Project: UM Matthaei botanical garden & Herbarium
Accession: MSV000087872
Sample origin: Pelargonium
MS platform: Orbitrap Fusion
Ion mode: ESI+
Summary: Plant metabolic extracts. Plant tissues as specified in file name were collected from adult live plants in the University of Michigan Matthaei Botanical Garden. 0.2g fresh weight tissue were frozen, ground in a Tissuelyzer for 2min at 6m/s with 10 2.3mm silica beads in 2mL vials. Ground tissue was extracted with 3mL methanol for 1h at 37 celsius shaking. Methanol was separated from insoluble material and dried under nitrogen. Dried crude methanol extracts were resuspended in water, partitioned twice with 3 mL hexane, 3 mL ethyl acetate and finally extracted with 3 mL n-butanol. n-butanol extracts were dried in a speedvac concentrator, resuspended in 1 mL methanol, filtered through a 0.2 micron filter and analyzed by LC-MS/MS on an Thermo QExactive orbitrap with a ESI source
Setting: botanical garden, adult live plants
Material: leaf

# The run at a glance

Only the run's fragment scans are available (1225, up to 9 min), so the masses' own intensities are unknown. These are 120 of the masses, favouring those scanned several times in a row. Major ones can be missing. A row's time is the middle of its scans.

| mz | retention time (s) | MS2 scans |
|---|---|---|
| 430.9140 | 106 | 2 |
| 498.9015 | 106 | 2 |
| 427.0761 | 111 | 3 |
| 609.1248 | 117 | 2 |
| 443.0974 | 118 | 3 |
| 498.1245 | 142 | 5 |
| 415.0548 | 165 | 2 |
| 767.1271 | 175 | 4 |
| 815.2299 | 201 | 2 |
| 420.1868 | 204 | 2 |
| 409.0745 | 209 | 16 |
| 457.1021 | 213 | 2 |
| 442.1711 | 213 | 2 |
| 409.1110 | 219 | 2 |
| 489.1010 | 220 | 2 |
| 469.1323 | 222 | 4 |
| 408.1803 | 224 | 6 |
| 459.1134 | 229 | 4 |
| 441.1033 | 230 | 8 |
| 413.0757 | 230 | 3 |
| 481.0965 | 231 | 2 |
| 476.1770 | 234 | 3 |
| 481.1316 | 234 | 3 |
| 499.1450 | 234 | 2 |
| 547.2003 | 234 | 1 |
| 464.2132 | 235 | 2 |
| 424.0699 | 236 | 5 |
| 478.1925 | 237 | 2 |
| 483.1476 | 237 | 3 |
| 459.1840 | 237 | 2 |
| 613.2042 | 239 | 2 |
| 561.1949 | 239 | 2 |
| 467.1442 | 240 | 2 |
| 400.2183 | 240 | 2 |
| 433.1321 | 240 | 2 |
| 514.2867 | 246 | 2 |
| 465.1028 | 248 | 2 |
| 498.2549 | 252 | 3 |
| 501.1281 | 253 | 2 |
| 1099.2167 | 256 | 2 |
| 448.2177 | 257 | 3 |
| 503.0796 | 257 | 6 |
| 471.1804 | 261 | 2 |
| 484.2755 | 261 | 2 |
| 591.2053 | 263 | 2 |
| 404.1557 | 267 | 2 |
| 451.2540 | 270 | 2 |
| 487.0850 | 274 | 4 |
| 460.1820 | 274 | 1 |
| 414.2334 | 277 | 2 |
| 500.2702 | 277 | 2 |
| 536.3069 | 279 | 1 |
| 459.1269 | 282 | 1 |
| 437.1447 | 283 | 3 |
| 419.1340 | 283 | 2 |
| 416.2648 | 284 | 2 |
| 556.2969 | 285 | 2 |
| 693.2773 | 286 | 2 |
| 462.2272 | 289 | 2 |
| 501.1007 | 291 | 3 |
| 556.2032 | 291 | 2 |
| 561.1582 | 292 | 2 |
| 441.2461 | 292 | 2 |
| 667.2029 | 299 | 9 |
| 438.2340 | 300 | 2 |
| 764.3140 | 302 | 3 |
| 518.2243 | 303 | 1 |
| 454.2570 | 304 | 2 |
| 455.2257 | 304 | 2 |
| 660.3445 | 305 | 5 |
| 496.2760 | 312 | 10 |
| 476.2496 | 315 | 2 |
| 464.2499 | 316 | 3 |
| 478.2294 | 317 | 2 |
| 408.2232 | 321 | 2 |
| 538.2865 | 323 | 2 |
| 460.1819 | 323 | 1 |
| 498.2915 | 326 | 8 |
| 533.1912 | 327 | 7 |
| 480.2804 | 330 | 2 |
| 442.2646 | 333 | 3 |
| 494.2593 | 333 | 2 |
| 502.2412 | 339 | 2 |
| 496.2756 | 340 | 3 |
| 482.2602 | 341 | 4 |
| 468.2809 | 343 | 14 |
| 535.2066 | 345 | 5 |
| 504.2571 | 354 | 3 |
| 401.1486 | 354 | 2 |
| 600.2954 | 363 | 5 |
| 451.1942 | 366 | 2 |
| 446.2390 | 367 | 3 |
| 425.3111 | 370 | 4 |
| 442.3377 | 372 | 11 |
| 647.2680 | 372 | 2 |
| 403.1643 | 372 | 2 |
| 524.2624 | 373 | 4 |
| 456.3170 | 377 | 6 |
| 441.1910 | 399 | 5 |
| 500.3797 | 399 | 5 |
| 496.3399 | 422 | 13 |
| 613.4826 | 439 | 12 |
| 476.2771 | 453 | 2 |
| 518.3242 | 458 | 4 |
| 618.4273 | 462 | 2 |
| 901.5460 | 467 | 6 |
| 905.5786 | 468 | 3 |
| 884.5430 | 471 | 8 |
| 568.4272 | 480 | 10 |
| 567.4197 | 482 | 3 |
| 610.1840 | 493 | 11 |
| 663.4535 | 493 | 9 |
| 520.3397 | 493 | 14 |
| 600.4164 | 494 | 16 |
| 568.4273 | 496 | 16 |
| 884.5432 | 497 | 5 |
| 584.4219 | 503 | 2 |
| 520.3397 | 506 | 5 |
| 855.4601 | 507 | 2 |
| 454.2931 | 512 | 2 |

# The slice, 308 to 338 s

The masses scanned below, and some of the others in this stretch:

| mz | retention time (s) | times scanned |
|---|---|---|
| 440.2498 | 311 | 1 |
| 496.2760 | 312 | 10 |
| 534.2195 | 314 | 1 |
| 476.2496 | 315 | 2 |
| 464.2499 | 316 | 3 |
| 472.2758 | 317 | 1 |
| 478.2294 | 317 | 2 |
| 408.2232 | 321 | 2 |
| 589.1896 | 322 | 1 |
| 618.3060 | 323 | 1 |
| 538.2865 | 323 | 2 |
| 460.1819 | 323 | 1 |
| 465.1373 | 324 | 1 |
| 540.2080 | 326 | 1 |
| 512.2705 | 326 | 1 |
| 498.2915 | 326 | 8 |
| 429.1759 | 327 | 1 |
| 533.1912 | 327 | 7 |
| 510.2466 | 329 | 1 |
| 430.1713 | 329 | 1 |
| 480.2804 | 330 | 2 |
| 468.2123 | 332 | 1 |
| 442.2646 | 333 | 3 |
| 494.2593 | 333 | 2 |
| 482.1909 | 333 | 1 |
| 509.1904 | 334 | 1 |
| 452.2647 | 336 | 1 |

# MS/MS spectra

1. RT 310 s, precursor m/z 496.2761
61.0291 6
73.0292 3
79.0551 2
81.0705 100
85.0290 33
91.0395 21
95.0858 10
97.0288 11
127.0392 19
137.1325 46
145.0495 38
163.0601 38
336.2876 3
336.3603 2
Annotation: Tentatively Jasminoside N, CC(C)=CCCC(C)=CCOC1OC(COC2OC(CO)C(O)C(O)C2O)C(O)C(O)C1O or a related isomer (C22H38O11, [M+NH4]+). (p = 0.51). Likely class: Prenol lipids.
Structure candidates for C22H38O11 [M+NH4]+, most likely first: 12% Jasminoside N, CC(C)=CCCC(C)=CCOC1OC(COC2OC(CO)C(O)C(O)C2O)C(O)C(O)C1O; 9% C=CC(C)(CCC=C(C)C)OC1OC(CO)C(OC2OC(CO)C(O)C(O)C2O)C(O)C1O; 6% CC(C)=CCCC(C)=CCOC1OC(CO)C(OC2OC(CO)C(O)C(O)C2O)C(O)C1O; 3% C=CC(C)(CCC=C(C)C)OC1OC(COC2OC(CO)C(O)C(O)C2O)C(O)C(O)C1O (in silico); 70% something else
Assigned peaks: 61.0291 C2H5O2+; 81.0705 C6H9+; 85.0290 C4H5O2+; 91.0395 C3H7O3+; 95.0858 C7H11+; 97.0288 C5H5O2+; 127.0392 C6H7O3+; 137.1325 C10H17+; 145.0495 C6H9O4+; 163.0601 C6H11O5+

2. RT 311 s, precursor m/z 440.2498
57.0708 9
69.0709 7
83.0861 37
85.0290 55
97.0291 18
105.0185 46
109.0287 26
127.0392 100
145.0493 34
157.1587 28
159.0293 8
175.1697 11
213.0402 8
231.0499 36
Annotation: Ion C19H38NO10+, likely [M+NH4]+ of C19H34O10; structure open. (p = 0.79).
Assigned peaks: 57.0708 C4H9+; 69.0709 C5H9+; 83.0861 C6H11+; 85.0290 C4H5O2+; 97.0291 C5H5O2+; 105.0185 C3H5O4+; 109.0287 C6H5O2+; 127.0392 C6H7O3+; 145.0493 C6H9O4+; 157.1587 C10H21O+; 159.0293 C6H7O5+; 175.1697 C10H23O2+; 213.0402 C9H9O6+; 231.0499 C9H11O7+

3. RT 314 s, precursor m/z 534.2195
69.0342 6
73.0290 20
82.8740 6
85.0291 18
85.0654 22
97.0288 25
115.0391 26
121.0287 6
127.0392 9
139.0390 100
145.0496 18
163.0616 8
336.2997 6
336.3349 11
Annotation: Ion C23H36NO13+, likely [M+NH4]+ of C23H32O13; structure open. (p = 0.97). Likely class: Fatty Acyls.
Assigned peaks: 69.0342 C4H5O+; 73.0290 C3H5O2+; 85.0291 C4H5O2+; 85.0654 C5H9O+; 97.0288 C5H5O2+; 115.0391 C5H7O3+; 121.0287 C7H5O2+; 127.0392 C6H7O3+; 139.0390 C7H7O3+; 145.0496 C6H9O4+

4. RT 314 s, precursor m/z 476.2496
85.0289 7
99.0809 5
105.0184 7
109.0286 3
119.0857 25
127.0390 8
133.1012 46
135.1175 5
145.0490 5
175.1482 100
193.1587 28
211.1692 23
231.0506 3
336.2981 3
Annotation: Ion C22H38NO10+, likely [M+NH4]+ of C22H34O10; structure open. (p = 0.94).
Structure candidates for C22H34O10 [M+NH4]+, most likely first: 38% CC1=CC(=O)CC(C)(C)C1CCC(C)OC1OC(COC(=O)CC(=O)O)C(O)C(O)C1O; 4% CC(=O)CCC1=C(C)CC(OC2OC(COC(=O)CC(=O)O)C(O)C(O)C2O)CC1(C)C (in silico); 58% something else
Assigned peaks: 85.0289 C4H5O2+; 99.0809 C6H11O+; 105.0184 C3H5O4+; 119.0857 C9H11+; 127.0390 C6H7O3+; 133.1012 C10H13+; 135.1175 C10H15+; 145.0490 C6H9O4+; 175.1482 C13H19+; 193.1587 C13H21O+; 211.1692 C13H23O2+

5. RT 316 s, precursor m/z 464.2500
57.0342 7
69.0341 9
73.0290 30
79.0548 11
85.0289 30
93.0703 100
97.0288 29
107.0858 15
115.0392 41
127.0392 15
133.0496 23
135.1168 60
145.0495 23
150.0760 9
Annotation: Ion C21H38NO10+, likely [M+NH4]+ of C21H34O10; structure open. (p = 0.99). Likely class: Prenol lipids.
Structure candidates for C21H34O10 [M+NH4]+, most likely first: 7% CC1(C)C2CC=C(COC3OC(COC4OCC(O)(CO)C4O)C(O)C(O)C3O)C1C2; 6% CC1(C)C2CC=C(COC3OC(COC4OC(CO)C(O)C4O)C(O)C(O)C3O)C1C2; 6% CC1(C)C2C=C(COC3OC(COC4OCC(O)(CO)C4O)C(O)C(O)C3O)CC1C2; 5% CC1(C)C2CC=C(COC3OC(COC4OCC(O)C(O)C4O)C(O)C(O)C3O)C1C2; 76% something else
Assigned peaks: 57.0342 C3H5O+; 69.0341 C4H5O+; 73.0290 C3H5O2+; 79.0548 C6H7+; 85.0289 C4H5O2+; 93.0703 C7H9+; 97.0288 C5H5O2+; 107.0858 C8H11+; 115.0392 C5H7O3+; 127.0392 C6H7O3+; 133.0496 C5H9O4+; 135.1168 C10H15+; 145.0495 C6H9O4+; 150.0760 C5H12NO4+

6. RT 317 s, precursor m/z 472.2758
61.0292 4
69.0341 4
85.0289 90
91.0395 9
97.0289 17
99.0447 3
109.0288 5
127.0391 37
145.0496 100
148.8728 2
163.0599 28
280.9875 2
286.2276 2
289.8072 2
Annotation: Ion C20H42NO11+, likely [M+NH4]+ of C20H38O11; structure open. (p = 0.98). Likely class: Fatty Acyls.
Structure candidates for C20H38O11 [M+NH4]+, most likely first: 18% CCCCCCCCOC1OC(CO)C(OC2OC(CO)C(O)C(O)C2O)C(O)C1O; 82% something else
Assigned peaks: 61.0292 C2H5O2+; 85.0289 C4H5O2+; 91.0395 C3H7O3+; 97.0289 C5H5O2+; 109.0288 C6H5O2+; 127.0391 C6H7O3+; 145.0496 C6H9O4+; 163.0599 C6H11O5+

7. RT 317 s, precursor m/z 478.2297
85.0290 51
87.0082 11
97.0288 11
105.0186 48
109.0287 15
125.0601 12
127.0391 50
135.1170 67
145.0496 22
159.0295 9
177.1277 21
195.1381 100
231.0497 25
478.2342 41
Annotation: Ion C21H36NO11+, likely [M+NH4]+ of C21H32O11; structure open. (p = 0.98).
Structure candidates for C21H32O11 [M+NH4]+, most likely first: 12% CCC=CCC1C(CC(=O)O)CCC1OC1OC(COC(=O)CC(=O)O)C(O)C(O)C1O (in silico); 88% something else
Assigned peaks: 85.0290 C4H5O2+; 87.0082 C3H3O3+; 97.0288 C5H5O2+; 105.0186 C3H5O4+; 109.0287 C6H5O2+; 125.0601 C7H9O2+; 127.0391 C6H7O3+; 135.1170 C10H15+; 145.0496 C6H9O4+; 159.0295 C6H7O5+; 177.1277 C12H17O+; 195.1381 C12H19O2+; 231.0497 C9H11O7+; 478.2342 precursor

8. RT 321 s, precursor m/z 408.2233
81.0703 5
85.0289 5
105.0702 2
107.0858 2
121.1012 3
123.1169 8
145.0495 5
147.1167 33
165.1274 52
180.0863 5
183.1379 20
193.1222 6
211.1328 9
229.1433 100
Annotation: Ion C18H34NO9+, likely [M+NH4]+ of C18H30O9; structure open. (p = 0.99).
Assigned peaks: 81.0703 C6H9+; 85.0289 C4H5O2+; 123.1169 C9H15+; 145.0495 C6H9O4+; 147.1167 C11H15+; 165.1274 C11H17O+; 180.0863 C6H14NO5+; 183.1379 C11H19O2+; 193.1222 C12H17O2+; 211.1328 C12H19O3+; 229.1433 C12H21O4+

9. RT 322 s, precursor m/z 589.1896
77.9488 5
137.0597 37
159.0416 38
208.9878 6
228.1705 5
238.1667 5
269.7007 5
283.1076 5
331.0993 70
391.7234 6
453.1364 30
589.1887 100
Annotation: Ion C27H34NaO13+, likely [M+Na]+ of C27H34O13; structure open. (p = 0.95).
Assigned peaks: 137.0597 C8H9O2+; 159.0416 C8H8NaO2+; 331.0993 C12H20NaO9+; 453.1364 C19H26NaO11+; 589.1887 precursor

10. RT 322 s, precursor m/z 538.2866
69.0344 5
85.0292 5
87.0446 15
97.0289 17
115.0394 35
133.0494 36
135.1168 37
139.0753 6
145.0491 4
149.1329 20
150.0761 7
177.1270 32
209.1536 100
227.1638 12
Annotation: Ion C24H44NO12+, likely [M+NH4]+ of C24H40O12; structure open. (p = 0.99).
Assigned peaks: 69.0344 C4H5O+; 85.0292 C4H5O2+; 87.0446 C4H7O2+; 97.0289 C5H5O2+; 115.0394 C5H7O3+; 133.0494 C5H9O4+; 135.1168 C10H15+; 139.0753 C8H11O2+; 145.0491 C6H9O4+; 149.1329 C11H17+; 150.0761 C5H12NO4+; 177.1270 C12H17O+; 209.1536 C13H21O2+; 227.1638 C13H23O3+

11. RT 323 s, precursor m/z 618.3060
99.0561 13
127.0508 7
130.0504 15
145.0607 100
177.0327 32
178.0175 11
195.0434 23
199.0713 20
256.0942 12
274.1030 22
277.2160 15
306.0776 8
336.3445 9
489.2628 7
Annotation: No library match. Formula candidates: C28H48N3O10S+, score 0.08. Low-mass fragments fit 145.0607 C5H9N2O3+, 130.0504 C5H8NO3+, 127.0508 C5H7N2O2+, 99.0561 C4H7N2O+.

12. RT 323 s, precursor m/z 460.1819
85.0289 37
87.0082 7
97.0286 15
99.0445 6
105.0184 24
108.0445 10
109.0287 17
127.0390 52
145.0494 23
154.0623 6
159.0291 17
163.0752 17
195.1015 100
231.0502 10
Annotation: Ion C20H30NO11+, likely [M+NH4]+ of C20H26O11; structure open. (p = 0.99).
Structure candidates for C20H26O11 [M+NH4]+, most likely first: 11% C=CCc1cc(OC)c(OC2OC(COC(=O)CC(=O)O)C(O)C(O)C2O)c(OC)c1 (in silico); 89% something else
Assigned peaks: 85.0289 C4H5O2+; 87.0082 C3H3O3+; 97.0286 C5H5O2+; 99.0445 C5H7O2+; 105.0184 C3H5O4+; 109.0287 C6H5O2+; 127.0390 C6H7O3+; 145.0494 C6H9O4+; 159.0291 C6H7O5+; 163.0752 C10H11O2+; 195.1015 C11H15O3+; 231.0502 C9H11O7+

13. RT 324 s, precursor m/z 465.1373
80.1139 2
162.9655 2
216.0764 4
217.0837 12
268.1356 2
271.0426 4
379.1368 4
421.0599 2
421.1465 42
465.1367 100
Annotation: Elutes with scan 12, and the two masses fit one molecule, C20H26O11, as [M+NH4]+ there and [M+Na]+ here. That would make the ion C20H26NaO11+.
Structure candidates for C20H26O11 [M+Na]+, most likely first: 18% CC=Cc1cc(OC)c(OC2OC(COC(=O)CC(=O)O)C(O)C(O)C2O)c(OC)c1 (in silico); 82% something else
Assigned peaks: 217.0837 C11H14NaO3+; 271.0426 C9H12NaO8+; 379.1368 C17H24NaO8+; 421.1465 C19H26NaO9+; 465.1367 precursor

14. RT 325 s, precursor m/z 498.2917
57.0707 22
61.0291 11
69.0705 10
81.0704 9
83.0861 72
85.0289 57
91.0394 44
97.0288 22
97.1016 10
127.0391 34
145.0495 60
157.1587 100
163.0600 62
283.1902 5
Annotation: Ion C22H44NO11+, likely [M+NH4]+ of C22H40O11; structure open. (p = 0.99).
Structure candidates for C22H40O11 [M+NH4]+, most likely first: 8% CC(C)=CCCC(C)CCOC1OC(CO)C(OC2OC(CO)C(O)C(O)C2O)C(O)C1O; 4% CC1CCC(C(C)C)C(OC2OC(CO)C(O)C(O)C2OC2OC(CO)C(O)C(O)C2O)C1; 88% something else
Assigned peaks: 57.0707 C4H9+; 61.0291 C2H5O2+; 69.0705 C5H9+; 81.0704 C6H9+; 83.0861 C6H11+; 85.0289 C4H5O2+; 91.0394 C3H7O3+; 97.0288 C5H5O2+; 97.1016 C7H13+; 127.0391 C6H7O3+; 145.0495 C6H9O4+; 157.1587 C10H21O+; 163.0600 C6H11O5+

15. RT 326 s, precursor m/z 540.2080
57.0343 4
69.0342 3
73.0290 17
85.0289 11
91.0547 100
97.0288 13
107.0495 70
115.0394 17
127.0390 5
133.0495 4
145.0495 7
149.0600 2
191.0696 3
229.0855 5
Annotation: Ion C25H34NO12+, likely [M+NH4]+ of C25H30O12; structure open. (p = 1.00).
Assigned peaks: 57.0343 C3H5O+; 73.0290 C3H5O2+; 85.0289 C4H5O2+; 91.0547 C7H7+; 97.0288 C5H5O2+; 107.0495 C7H7O+; 115.0394 C5H7O3+; 127.0390 C6H7O3+; 145.0495 C6H9O4+; 229.0855 C14H13O3+

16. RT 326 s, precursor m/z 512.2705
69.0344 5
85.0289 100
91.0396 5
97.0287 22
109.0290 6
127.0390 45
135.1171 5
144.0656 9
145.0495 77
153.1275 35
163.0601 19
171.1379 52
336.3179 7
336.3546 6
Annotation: Ion C22H42NO12+, likely [M+NH4]+ of C22H38O12; structure open. (p = 0.99).
Assigned peaks: 69.0344 C4H5O+; 85.0289 C4H5O2+; 91.0396 C3H7O3+; 97.0287 C5H5O2+; 109.0290 C6H5O2+; 127.0390 C6H7O3+; 135.1171 C10H15+; 145.0495 C6H9O4+; 153.1275 C10H17O+; 163.0601 C6H11O5+; 171.1379 C10H19O2+

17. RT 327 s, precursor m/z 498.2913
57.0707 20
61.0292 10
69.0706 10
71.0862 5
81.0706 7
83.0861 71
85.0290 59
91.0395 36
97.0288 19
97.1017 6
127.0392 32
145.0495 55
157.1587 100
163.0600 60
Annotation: Ion C22H44NO11+, likely [M+NH4]+ of C22H40O11; structure open. (p = 0.99).
Structure candidates for C22H40O11 [M+NH4]+, most likely first: 8% CC(C)=CCCC(C)CCOC1OC(CO)C(OC2OC(CO)C(O)C(O)C2O)C(O)C1O; 4% CC1CCC(C(C)C)C(OC2OC(CO)C(O)C(O)C2OC2OC(CO)C(O)C(O)C2O)C1; 88% something else
Assigned peaks: 57.0707 C4H9+; 61.0292 C2H5O2+; 69.0706 C5H9+; 71.0862 C5H11+; 81.0706 C6H9+; 83.0861 C6H11+; 85.0290 C4H5O2+; 91.0395 C3H7O3+; 97.0288 C5H5O2+; 97.1017 C7H13+; 127.0392 C6H7O3+; 145.0495 C6H9O4+; 157.1587 C10H21O+; 163.0600 C6H11O5+

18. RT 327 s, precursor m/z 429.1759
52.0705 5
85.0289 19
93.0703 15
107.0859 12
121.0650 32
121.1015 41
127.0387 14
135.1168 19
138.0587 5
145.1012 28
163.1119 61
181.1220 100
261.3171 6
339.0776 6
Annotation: Ion C20H29O10+, likely [M+H]+ of C20H28O10; structure open. (p = 0.84).
Assigned peaks: 85.0289 C4H5O2+; 93.0703 C7H9+; 107.0859 C8H11+; 121.0650 C8H9O+; 121.1015 C9H13+; 127.0387 C6H7O3+; 135.1168 C10H15+; 145.1012 C11H13+; 163.1119 C11H15O+; 181.1220 C11H17O2+

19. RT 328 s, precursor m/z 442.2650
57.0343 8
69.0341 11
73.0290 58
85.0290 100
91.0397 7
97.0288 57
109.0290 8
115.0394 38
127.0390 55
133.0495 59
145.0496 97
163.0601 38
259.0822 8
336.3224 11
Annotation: C19H36O10, seen as [M+NH4]+. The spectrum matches 2-octoxy-6-[[(2S,3R,4S,5R)-3,4,5-trihydroxyoxan-2-yl]oxymethyl]oxane-3,4,5-triol, CCCCCCCCOC1OC(COC2OCC(O)C(O)C2O)C(O)C(O)C1O (MSI level 2). Regioisomers cannot be ruled out by MS2. Class: Lipids and lipid-like molecules / Fatty Acyls.
Assigned peaks: 57.0343 C3H5O+; 69.0341 C4H5O+; 73.0290 C3H5O2+; 85.0290 C4H5O2+; 91.0397 C3H7O3+; 97.0288 C5H5O2+; 109.0290 C6H5O2+; 115.0394 C5H7O3+; 127.0390 C6H7O3+; 133.0495 C5H9O4+; 145.0496 C6H9O4+; 163.0601 C6H11O5+

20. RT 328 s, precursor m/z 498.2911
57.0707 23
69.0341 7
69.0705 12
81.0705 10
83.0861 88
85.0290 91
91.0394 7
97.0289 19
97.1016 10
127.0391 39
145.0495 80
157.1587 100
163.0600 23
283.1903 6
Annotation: Ion C22H44NO11+, likely [M+NH4]+ of C22H40O11; structure open. (p = 0.99).
Structure candidates for C22H40O11 [M+NH4]+, most likely first: 8% CC(C)=CCCC(C)CCOC1OC(CO)C(OC2OC(CO)C(O)C(O)C2O)C(O)C1O; 4% CC1CCC(C(C)C)C(OC2OC(CO)C(O)C(O)C2OC2OC(CO)C(O)C(O)C2O)C1; 88% something else
Assigned peaks: 57.0707 C4H9+; 69.0341 C4H5O+; 69.0705 C5H9+; 81.0705 C6H9+; 83.0861 C6H11+; 85.0290 C4H5O2+; 91.0394 C3H7O3+; 97.0289 C5H5O2+; 97.1016 C7H13+; 127.0391 C6H7O3+; 145.0495 C6H9O4+; 157.1587 C10H21O+; 163.0600 C6H11O5+

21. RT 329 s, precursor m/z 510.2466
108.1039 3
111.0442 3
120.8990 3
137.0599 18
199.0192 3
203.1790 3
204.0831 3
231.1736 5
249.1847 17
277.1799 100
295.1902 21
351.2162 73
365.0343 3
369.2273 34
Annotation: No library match. Formula candidates: C27H37NNaO7+, score 0.53; C29H36NO7+, score 0.08. If right, neutral C27H37NO7, [M+Na]+. Assuming C27H37NNaO7+: assigned ions: 295.1902 C17H27O4+, 277.1799 C17H25O3+, 249.1847 C16H25O2+, 137.0599 C8H9O2+.

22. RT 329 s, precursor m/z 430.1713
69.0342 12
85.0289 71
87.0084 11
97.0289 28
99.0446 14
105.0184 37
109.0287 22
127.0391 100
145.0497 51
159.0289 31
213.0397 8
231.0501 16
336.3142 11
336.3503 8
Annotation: Ion C19H28NO10+, likely [M+NH4]+ of C19H24O10; structure open. (p = 0.96).
Structure candidates for C19H24O10 [M+NH4]+, most likely first: 26% C=CCc1ccc(OC2OC(COC(=O)CC(=O)O)C(O)C(O)C2O)c(OC)c1; 74% something else
Assigned peaks: 69.0342 C4H5O+; 85.0289 C4H5O2+; 87.0084 C3H3O3+; 97.0289 C5H5O2+; 99.0446 C5H7O2+; 105.0184 C3H5O4+; 109.0287 C6H5O2+; 127.0391 C6H7O3+; 145.0497 C6H9O4+; 159.0289 C6H7O5+; 213.0397 C9H9O6+; 231.0501 C9H11O7+

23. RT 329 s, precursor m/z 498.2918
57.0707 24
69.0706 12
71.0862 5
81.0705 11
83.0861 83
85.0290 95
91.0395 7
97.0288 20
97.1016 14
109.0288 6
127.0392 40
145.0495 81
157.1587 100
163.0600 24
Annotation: Ion C22H44NO11+, likely [M+NH4]+ of C22H40O11; structure open. (p = 0.99).
Structure candidates for C22H40O11 [M+NH4]+, most likely first: 8% CC(C)=CCCC(C)CCOC1OC(CO)C(OC2OC(CO)C(O)C(O)C2O)C(O)C1O; 4% CC1CCC(C(C)C)C(OC2OC(CO)C(O)C(O)C2OC2OC(CO)C(O)C(O)C2O)C1; 88% something else
Assigned peaks: 57.0707 C4H9+; 69.0706 C5H9+; 71.0862 C5H11+; 81.0705 C6H9+; 83.0861 C6H11+; 85.0290 C4H5O2+; 91.0395 C3H7O3+; 97.0288 C5H5O2+; 97.1016 C7H13+; 109.0288 C6H5O2+; 127.0392 C6H7O3+; 145.0495 C6H9O4+; 157.1587 C10H21O+; 163.0600 C6H11O5+

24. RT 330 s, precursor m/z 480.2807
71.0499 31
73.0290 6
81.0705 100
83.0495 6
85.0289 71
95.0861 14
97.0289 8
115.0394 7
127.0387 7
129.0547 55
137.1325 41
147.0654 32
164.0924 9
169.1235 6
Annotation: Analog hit: Linalyl beta-vicianoside | C=CC(C)(CCC=C(C)C)OC1OC(COC2OCC(O)C(O)C2O)C(O)C(O)C1O | [M+NH4]+ | delta +14.0157 | +CH2. (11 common, 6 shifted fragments) Ion C22H42NO10+, neutral C22H38O10. The formula is firmer than the structure.
Assigned peaks: 71.0499 C4H7O+; 73.0290 C3H5O2+; 81.0705 C6H9+; 83.0495 C5H7O+; 85.0289 C4H5O2+; 95.0861 C7H11+; 97.0289 C5H5O2+; 115.0394 C5H7O3+; 127.0387 C6H7O3+; 129.0547 C6H9O3+; 137.1325 C10H17+; 147.0654 C6H11O4+; 164.0924 C6H14NO4+

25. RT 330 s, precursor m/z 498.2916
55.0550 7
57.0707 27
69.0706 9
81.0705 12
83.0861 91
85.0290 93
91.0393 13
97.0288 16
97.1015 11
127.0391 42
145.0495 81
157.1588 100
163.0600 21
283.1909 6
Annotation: Ion C22H44NO11+, likely [M+NH4]+ of C22H40O11; structure open. (p = 0.99).
Structure candidates for C22H40O11 [M+NH4]+, most likely first: 8% CC(C)=CCCC(C)CCOC1OC(CO)C(OC2OC(CO)C(O)C(O)C2O)C(O)C1O; 4% CC1CCC(C(C)C)C(OC2OC(CO)C(O)C(O)C2OC2OC(CO)C(O)C(O)C2O)C1; 88% something else
Assigned peaks: 55.0550 C4H7+; 57.0707 C4H9+; 69.0706 C5H9+; 81.0705 C6H9+; 83.0861 C6H11+; 85.0290 C4H5O2+; 91.0393 C3H7O3+; 97.0288 C5H5O2+; 97.1015 C7H13+; 127.0391 C6H7O3+; 145.0495 C6H9O4+; 157.1588 C10H21O+; 163.0600 C6H11O5+

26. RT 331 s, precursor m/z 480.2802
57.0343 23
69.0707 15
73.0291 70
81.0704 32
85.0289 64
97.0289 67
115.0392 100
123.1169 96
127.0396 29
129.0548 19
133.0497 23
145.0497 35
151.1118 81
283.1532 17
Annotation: Ion formula probably C22H42NO10+. (p = 0.85).
Assigned peaks: 57.0343 C3H5O+; 69.0707 C5H9+; 73.0291 C3H5O2+; 81.0704 C6H9+; 85.0289 C4H5O2+; 97.0289 C5H5O2+; 115.0392 C5H7O3+; 123.1169 C9H15+; 127.0396 C6H7O3+; 129.0548 C6H9O3+; 133.0497 C5H9O4+; 145.0497 C6H9O4+; 151.1118 C10H15O+

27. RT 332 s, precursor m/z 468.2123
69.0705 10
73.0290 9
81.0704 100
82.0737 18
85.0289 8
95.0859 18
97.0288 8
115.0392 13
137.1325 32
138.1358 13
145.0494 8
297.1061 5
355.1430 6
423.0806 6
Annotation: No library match. Formula candidates: C25H30N3O6+, score 0.43. Low-mass fragments fit 137.1325 C10H17+, 115.0392 C5H7O3+, 97.0288 C5H5O2+, 95.0859 C7H11+, 85.0289 C4H5O2+, 81.0704 C6H9+, 73.0290 C3H5O2+, 69.0705 C5H9+.

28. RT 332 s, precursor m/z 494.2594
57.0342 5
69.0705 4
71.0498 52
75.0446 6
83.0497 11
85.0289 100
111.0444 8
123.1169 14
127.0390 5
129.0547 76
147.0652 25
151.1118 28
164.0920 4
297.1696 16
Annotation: Tentatively CC(C)=CCCC(C)=CC(=O)OC1OC(COC2OC(C)C(O)C(O)C2O)C(O)C(O)C1O or a related isomer (C22H36O11, [M+NH4]+). (p = 0.50).
Structure candidates for C22H36O11 [M+NH4]+, most likely first: 22% CC(C)=CCCC(C)=CC(=O)OC1OC(COC2OC(C)C(O)C(O)C2O)C(O)C(O)C1O; 78% something else
Assigned peaks: 57.0342 C3H5O+; 69.0705 C5H9+; 71.0498 C4H7O+; 75.0446 C3H7O2+; 83.0497 C5H7O+; 85.0289 C4H5O2+; 111.0444 C6H7O2+; 123.1169 C9H15+; 127.0390 C6H7O3+; 129.0547 C6H9O3+; 147.0652 C6H11O4+; 151.1118 C10H15O+; 297.1696 C16H25O5+

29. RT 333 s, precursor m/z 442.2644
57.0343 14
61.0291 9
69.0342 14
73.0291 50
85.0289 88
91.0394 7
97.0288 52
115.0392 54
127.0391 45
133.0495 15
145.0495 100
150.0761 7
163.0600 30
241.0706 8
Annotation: Neutral formula C19H36O10 ([M+NH4]+); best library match 2-octoxy-6-[[(2S,3R,4S,5R)-3,4,5-trihydroxyoxan-2-yl]oxymethyl]oxane-3,4,5-triol, SMILES CCCCCCCCOC1OC(COC2OCC(O)C(O)C2O)C(O)C(O)C1O. Isomers are not excluded. Belongs to Lipids and lipid-like molecules / Fatty Acyls.
Assigned peaks: 57.0343 C3H5O+; 61.0291 C2H5O2+; 69.0342 C4H5O+; 73.0291 C3H5O2+; 85.0289 C4H5O2+; 91.0394 C3H7O3+; 97.0288 C5H5O2+; 115.0392 C5H7O3+; 127.0391 C6H7O3+; 133.0495 C5H9O4+; 145.0495 C6H9O4+; 150.0761 C5H12NO4+; 163.0600 C6H11O5+; 241.0706 C11H13O6+

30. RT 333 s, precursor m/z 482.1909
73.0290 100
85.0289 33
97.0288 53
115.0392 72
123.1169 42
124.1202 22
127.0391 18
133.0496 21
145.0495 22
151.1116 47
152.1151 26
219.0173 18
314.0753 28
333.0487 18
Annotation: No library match. No confident formula. Low-mass fragments fit 127.0391 C6H7O3+, 123.1169 C9H15+, 115.0392 C5H7O3+, 97.0288 C5H5O2+, 85.0289 C4H5O2+, 73.0290 C3H5O2+.

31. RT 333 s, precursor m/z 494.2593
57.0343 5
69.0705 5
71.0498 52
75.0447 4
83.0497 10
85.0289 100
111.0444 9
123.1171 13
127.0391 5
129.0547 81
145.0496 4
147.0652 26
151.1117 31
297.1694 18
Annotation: Ion C22H40NO11+, likely [M+NH4]+ of C22H36O11; structure open. (p = 0.99).
Structure candidates for C22H36O11 [M+NH4]+, most likely first: 22% CC(C)=CCCC(C)=CC(=O)OC1OC(COC2OC(C)C(O)C(O)C2O)C(O)C(O)C1O; 78% something else
Assigned peaks: 57.0343 C3H5O+; 69.0705 C5H9+; 71.0498 C4H7O+; 75.0447 C3H7O2+; 83.0497 C5H7O+; 85.0289 C4H5O2+; 111.0444 C6H7O2+; 123.1171 C9H15+; 127.0391 C6H7O3+; 129.0547 C6H9O3+; 145.0496 C6H9O4+; 147.0652 C6H11O4+; 151.1117 C10H15O+; 297.1694 C16H25O5+

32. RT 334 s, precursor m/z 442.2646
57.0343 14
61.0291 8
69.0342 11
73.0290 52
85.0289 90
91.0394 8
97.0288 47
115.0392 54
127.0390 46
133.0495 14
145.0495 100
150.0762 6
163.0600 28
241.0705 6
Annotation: [M+NH4]+, C19H36O10, CCCCCCCCOC1OC(COC2OCC(O)C(O)C2O)C(O)C(O)C1O, 2-octoxy-6-[[(2S,3R,4S,5R)-3,4,5-trihydroxyoxan-2-yl]oxymethyl]oxane-3,4,5-triol [level 2] Stereochemistry is not determined. (Fatty Acyls).
Assigned peaks: 57.0343 C3H5O+; 61.0291 C2H5O2+; 69.0342 C4H5O+; 73.0290 C3H5O2+; 85.0289 C4H5O2+; 91.0394 C3H7O3+; 97.0288 C5H5O2+; 115.0392 C5H7O3+; 127.0390 C6H7O3+; 133.0495 C5H9O4+; 145.0495 C6H9O4+; 150.0762 C5H12NO4+; 163.0600 C6H11O5+; 241.0705 C11H13O6+

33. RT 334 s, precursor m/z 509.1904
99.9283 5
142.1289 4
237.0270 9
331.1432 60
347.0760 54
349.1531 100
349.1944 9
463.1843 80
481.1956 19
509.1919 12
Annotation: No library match. No confident formula. Losses from the precursor: CO to 481.1956, CH2O2 to 463.1843.

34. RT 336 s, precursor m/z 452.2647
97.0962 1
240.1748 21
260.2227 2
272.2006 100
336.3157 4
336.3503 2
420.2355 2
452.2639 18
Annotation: Ion formula probably C24H38NO7+. (p = 0.51).
Assigned peaks: 240.1748 C17H22N+; 272.2006 C18H26NO+; 452.2639 precursor

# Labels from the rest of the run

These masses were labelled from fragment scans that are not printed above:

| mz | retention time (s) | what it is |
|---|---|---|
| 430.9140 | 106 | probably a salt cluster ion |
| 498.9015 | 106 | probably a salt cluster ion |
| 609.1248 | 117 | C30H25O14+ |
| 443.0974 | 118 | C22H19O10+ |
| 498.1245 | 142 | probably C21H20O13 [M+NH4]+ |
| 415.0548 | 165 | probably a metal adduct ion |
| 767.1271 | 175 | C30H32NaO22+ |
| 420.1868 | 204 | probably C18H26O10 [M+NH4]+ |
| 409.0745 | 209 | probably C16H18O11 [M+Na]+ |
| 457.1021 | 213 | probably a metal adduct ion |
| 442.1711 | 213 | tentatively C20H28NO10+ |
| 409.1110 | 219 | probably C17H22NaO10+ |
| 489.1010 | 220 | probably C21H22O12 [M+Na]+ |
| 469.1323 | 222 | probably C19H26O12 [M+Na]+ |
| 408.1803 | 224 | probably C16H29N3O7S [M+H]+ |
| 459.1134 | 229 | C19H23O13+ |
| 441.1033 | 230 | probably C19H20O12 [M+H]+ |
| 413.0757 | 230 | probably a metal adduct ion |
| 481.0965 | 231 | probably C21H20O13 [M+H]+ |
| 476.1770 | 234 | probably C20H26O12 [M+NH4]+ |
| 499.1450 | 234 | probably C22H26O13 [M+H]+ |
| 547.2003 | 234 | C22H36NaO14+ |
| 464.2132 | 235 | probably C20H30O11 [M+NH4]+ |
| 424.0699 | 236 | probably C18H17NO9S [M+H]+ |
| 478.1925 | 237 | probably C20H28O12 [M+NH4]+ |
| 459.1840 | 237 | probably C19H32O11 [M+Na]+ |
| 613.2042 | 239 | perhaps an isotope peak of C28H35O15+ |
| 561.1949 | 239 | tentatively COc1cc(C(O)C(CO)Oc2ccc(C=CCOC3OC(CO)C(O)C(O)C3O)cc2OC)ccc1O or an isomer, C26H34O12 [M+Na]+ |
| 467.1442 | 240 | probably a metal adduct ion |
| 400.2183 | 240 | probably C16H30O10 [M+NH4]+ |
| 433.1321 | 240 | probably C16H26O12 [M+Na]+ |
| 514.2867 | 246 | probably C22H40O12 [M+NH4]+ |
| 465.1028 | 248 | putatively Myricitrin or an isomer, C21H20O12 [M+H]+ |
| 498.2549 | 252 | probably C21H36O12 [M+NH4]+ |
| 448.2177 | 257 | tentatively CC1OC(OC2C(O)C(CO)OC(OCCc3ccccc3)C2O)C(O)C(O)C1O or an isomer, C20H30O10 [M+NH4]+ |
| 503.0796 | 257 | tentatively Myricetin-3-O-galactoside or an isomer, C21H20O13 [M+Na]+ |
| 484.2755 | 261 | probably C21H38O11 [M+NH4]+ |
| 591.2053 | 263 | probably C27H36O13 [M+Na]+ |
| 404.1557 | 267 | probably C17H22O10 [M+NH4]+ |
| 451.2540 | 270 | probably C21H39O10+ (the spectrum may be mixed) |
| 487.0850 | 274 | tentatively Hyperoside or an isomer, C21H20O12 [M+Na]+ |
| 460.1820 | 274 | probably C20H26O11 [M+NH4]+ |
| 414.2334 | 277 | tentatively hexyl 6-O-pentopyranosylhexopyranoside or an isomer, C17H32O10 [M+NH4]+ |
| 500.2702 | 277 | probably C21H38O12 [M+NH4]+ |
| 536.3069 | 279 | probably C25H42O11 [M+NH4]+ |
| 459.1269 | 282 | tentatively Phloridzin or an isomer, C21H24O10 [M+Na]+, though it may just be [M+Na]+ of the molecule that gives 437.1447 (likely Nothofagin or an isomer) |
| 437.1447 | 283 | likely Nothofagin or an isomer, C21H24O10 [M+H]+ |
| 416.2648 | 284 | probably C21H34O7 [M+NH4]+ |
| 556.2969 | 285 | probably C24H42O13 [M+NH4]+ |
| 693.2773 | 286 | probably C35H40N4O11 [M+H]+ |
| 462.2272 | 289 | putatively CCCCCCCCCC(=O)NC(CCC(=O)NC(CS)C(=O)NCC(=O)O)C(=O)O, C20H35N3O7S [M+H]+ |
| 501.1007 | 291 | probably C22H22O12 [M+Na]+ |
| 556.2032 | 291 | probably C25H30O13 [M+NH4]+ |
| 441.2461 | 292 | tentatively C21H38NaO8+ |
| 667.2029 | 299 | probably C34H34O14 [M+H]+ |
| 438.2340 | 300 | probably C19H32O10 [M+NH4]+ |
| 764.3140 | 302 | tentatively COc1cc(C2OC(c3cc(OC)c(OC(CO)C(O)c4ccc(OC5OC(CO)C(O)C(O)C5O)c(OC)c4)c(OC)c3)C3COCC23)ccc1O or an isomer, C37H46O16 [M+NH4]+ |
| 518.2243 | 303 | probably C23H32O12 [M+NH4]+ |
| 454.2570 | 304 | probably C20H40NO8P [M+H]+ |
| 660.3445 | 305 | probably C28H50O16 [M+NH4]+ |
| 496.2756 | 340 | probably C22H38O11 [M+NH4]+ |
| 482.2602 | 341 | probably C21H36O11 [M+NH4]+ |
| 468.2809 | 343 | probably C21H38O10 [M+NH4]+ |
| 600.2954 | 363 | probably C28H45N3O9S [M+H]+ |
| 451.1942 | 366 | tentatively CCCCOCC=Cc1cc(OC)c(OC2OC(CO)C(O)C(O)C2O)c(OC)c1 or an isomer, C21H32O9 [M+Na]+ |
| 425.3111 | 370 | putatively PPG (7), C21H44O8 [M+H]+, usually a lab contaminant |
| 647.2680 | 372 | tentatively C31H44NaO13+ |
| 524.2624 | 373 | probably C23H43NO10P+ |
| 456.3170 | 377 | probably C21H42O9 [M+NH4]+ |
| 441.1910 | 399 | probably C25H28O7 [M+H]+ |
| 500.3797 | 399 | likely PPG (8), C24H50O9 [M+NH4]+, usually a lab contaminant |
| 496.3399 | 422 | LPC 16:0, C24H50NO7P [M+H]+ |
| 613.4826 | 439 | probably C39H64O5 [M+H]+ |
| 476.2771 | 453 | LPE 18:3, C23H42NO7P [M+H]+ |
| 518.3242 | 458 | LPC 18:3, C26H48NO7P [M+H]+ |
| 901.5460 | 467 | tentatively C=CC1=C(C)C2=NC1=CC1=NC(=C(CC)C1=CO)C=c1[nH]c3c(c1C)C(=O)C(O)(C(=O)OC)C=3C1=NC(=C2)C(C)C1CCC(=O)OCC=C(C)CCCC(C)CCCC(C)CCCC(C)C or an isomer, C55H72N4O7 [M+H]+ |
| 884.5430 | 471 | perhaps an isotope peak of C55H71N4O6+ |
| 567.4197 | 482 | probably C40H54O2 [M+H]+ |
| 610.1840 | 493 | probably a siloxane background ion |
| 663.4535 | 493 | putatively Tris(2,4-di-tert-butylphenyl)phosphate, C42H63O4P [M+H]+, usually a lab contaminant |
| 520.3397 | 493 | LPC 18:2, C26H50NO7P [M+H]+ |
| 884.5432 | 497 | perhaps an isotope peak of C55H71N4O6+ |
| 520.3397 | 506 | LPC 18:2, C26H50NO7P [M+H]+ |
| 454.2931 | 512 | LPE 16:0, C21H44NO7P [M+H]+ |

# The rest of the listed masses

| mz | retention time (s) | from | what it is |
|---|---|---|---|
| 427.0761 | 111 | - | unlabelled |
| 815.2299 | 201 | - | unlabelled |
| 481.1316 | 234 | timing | probably [M+Na]+ of the molecule that gives 476.1770 (C20H26O12) |
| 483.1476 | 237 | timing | probably [M+Na]+ of the molecule that gives 478.1925 (C20H28O12) |
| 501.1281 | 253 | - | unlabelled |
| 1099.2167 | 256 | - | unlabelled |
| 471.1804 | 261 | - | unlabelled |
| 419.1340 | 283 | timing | probably [M+H-H2O]+ of the molecule that gives 437.1447 (likely Nothofagin or an isomer) |
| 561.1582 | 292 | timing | probably [M+Na]+ of the molecule that gives 556.2032 (C25H30O13) |
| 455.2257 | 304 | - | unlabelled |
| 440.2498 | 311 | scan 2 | probably C19H34O10 [M+NH4]+ |
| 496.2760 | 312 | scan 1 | tentatively Jasminoside N or an isomer, C22H38O11 [M+NH4]+ |
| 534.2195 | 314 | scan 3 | probably C23H32O13 [M+NH4]+ |
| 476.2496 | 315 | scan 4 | probably C22H34O10 [M+NH4]+ |
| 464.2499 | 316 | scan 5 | probably C21H34O10 [M+NH4]+ |
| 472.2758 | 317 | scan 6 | probably C20H38O11 [M+NH4]+ |
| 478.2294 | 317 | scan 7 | probably C21H32O11 [M+NH4]+ |
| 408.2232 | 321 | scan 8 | probably C18H30O9 [M+NH4]+ |
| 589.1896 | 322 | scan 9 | probably C27H34O13 [M+Na]+ |
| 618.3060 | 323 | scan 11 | unlabelled |
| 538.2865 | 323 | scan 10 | probably C24H40O12 [M+NH4]+ |
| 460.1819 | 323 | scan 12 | probably C20H26O11 [M+NH4]+ |
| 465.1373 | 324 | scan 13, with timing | probably [M+Na]+ of the molecule that gives 460.1819 (C20H26O11) |
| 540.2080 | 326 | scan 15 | probably C25H30O12 [M+NH4]+ |
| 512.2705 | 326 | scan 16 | probably C22H38O12 [M+NH4]+ |
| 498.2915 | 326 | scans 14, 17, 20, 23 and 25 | probably C22H40O11 [M+NH4]+ |
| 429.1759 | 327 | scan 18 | probably C20H28O10 [M+H]+ |
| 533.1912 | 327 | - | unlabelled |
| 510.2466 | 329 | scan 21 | unlabelled |
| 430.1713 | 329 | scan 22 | probably C19H24O10 [M+NH4]+ |
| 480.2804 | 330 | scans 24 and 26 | probably C22H38O10 [M+NH4]+ |
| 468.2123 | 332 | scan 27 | unlabelled |
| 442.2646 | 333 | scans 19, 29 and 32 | putatively 2-octoxy-6-[[(2S,3R,4S,5R)-3,4,5-trihydroxyoxan-2-yl]oxymethyl]oxane-3,4,5-triol or an isomer, C19H36O10 [M+NH4]+ |
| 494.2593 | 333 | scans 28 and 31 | tentatively CC(C)=CCCC(C)=CC(=O)OC1OC(COC2OC(C)C(O)C(O)C2O)C(O)C(O)C1O or an isomer, C22H36O11 [M+NH4]+ |
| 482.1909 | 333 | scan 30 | unlabelled |
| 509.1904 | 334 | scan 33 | unlabelled |
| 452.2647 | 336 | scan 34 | tentatively C24H38NO7+ |
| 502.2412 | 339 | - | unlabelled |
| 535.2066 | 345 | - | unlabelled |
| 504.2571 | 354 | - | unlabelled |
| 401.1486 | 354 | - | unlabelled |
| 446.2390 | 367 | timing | probably [M+NH4]+ of the molecule that gives 451.1942 (C21H32O9) |
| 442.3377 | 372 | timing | probably [M+NH4]+ of the molecule that gives 425.3111 (putatively PPG (7)), usually a lab contaminant |
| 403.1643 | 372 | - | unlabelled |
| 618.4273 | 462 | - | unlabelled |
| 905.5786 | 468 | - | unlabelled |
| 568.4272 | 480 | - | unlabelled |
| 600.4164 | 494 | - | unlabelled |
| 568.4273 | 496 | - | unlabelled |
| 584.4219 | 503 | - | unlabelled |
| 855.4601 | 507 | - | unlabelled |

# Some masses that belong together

- At 234 s, 2 masses probably come from one molecule, C20H26O12: 476.1770 [M+NH4]+ and 481.1316 [M+Na]+.
- At 237 s, 2 masses probably come from one molecule, C20H28O12: 478.1925 [M+NH4]+ and 483.1476 [M+Na]+.
- At 283 s, 2 masses probably come from one molecule, likely Nothofagin or an isomer (C21H24O10): 437.1447 [M+H]+ and 419.1340 [M+H-H2O]+.
- At 291 s, 2 masses probably come from one molecule, C25H30O13: 556.2032 [M+NH4]+ and 561.1582 [M+Na]+.
- At 323 s, 2 masses probably come from one molecule, C20H26O11: 460.1819 [M+NH4]+ and 465.1373 [M+Na]+.
- At 366 s, 2 masses probably come from one molecule, tentatively CCCCOCC=Cc1cc(OC)c(OC2OC(CO)C(O)C(O)C2O)c(OC)c1 or an isomer (C21H32O9): 451.1942 [M+Na]+ and 446.2390 [M+NH4]+.
- At 370 s, 2 masses probably come from one molecule, putatively PPG (7) (C21H44O8), usually a lab contaminant: 425.3111 [M+H]+ and 442.3377 [M+NH4]+.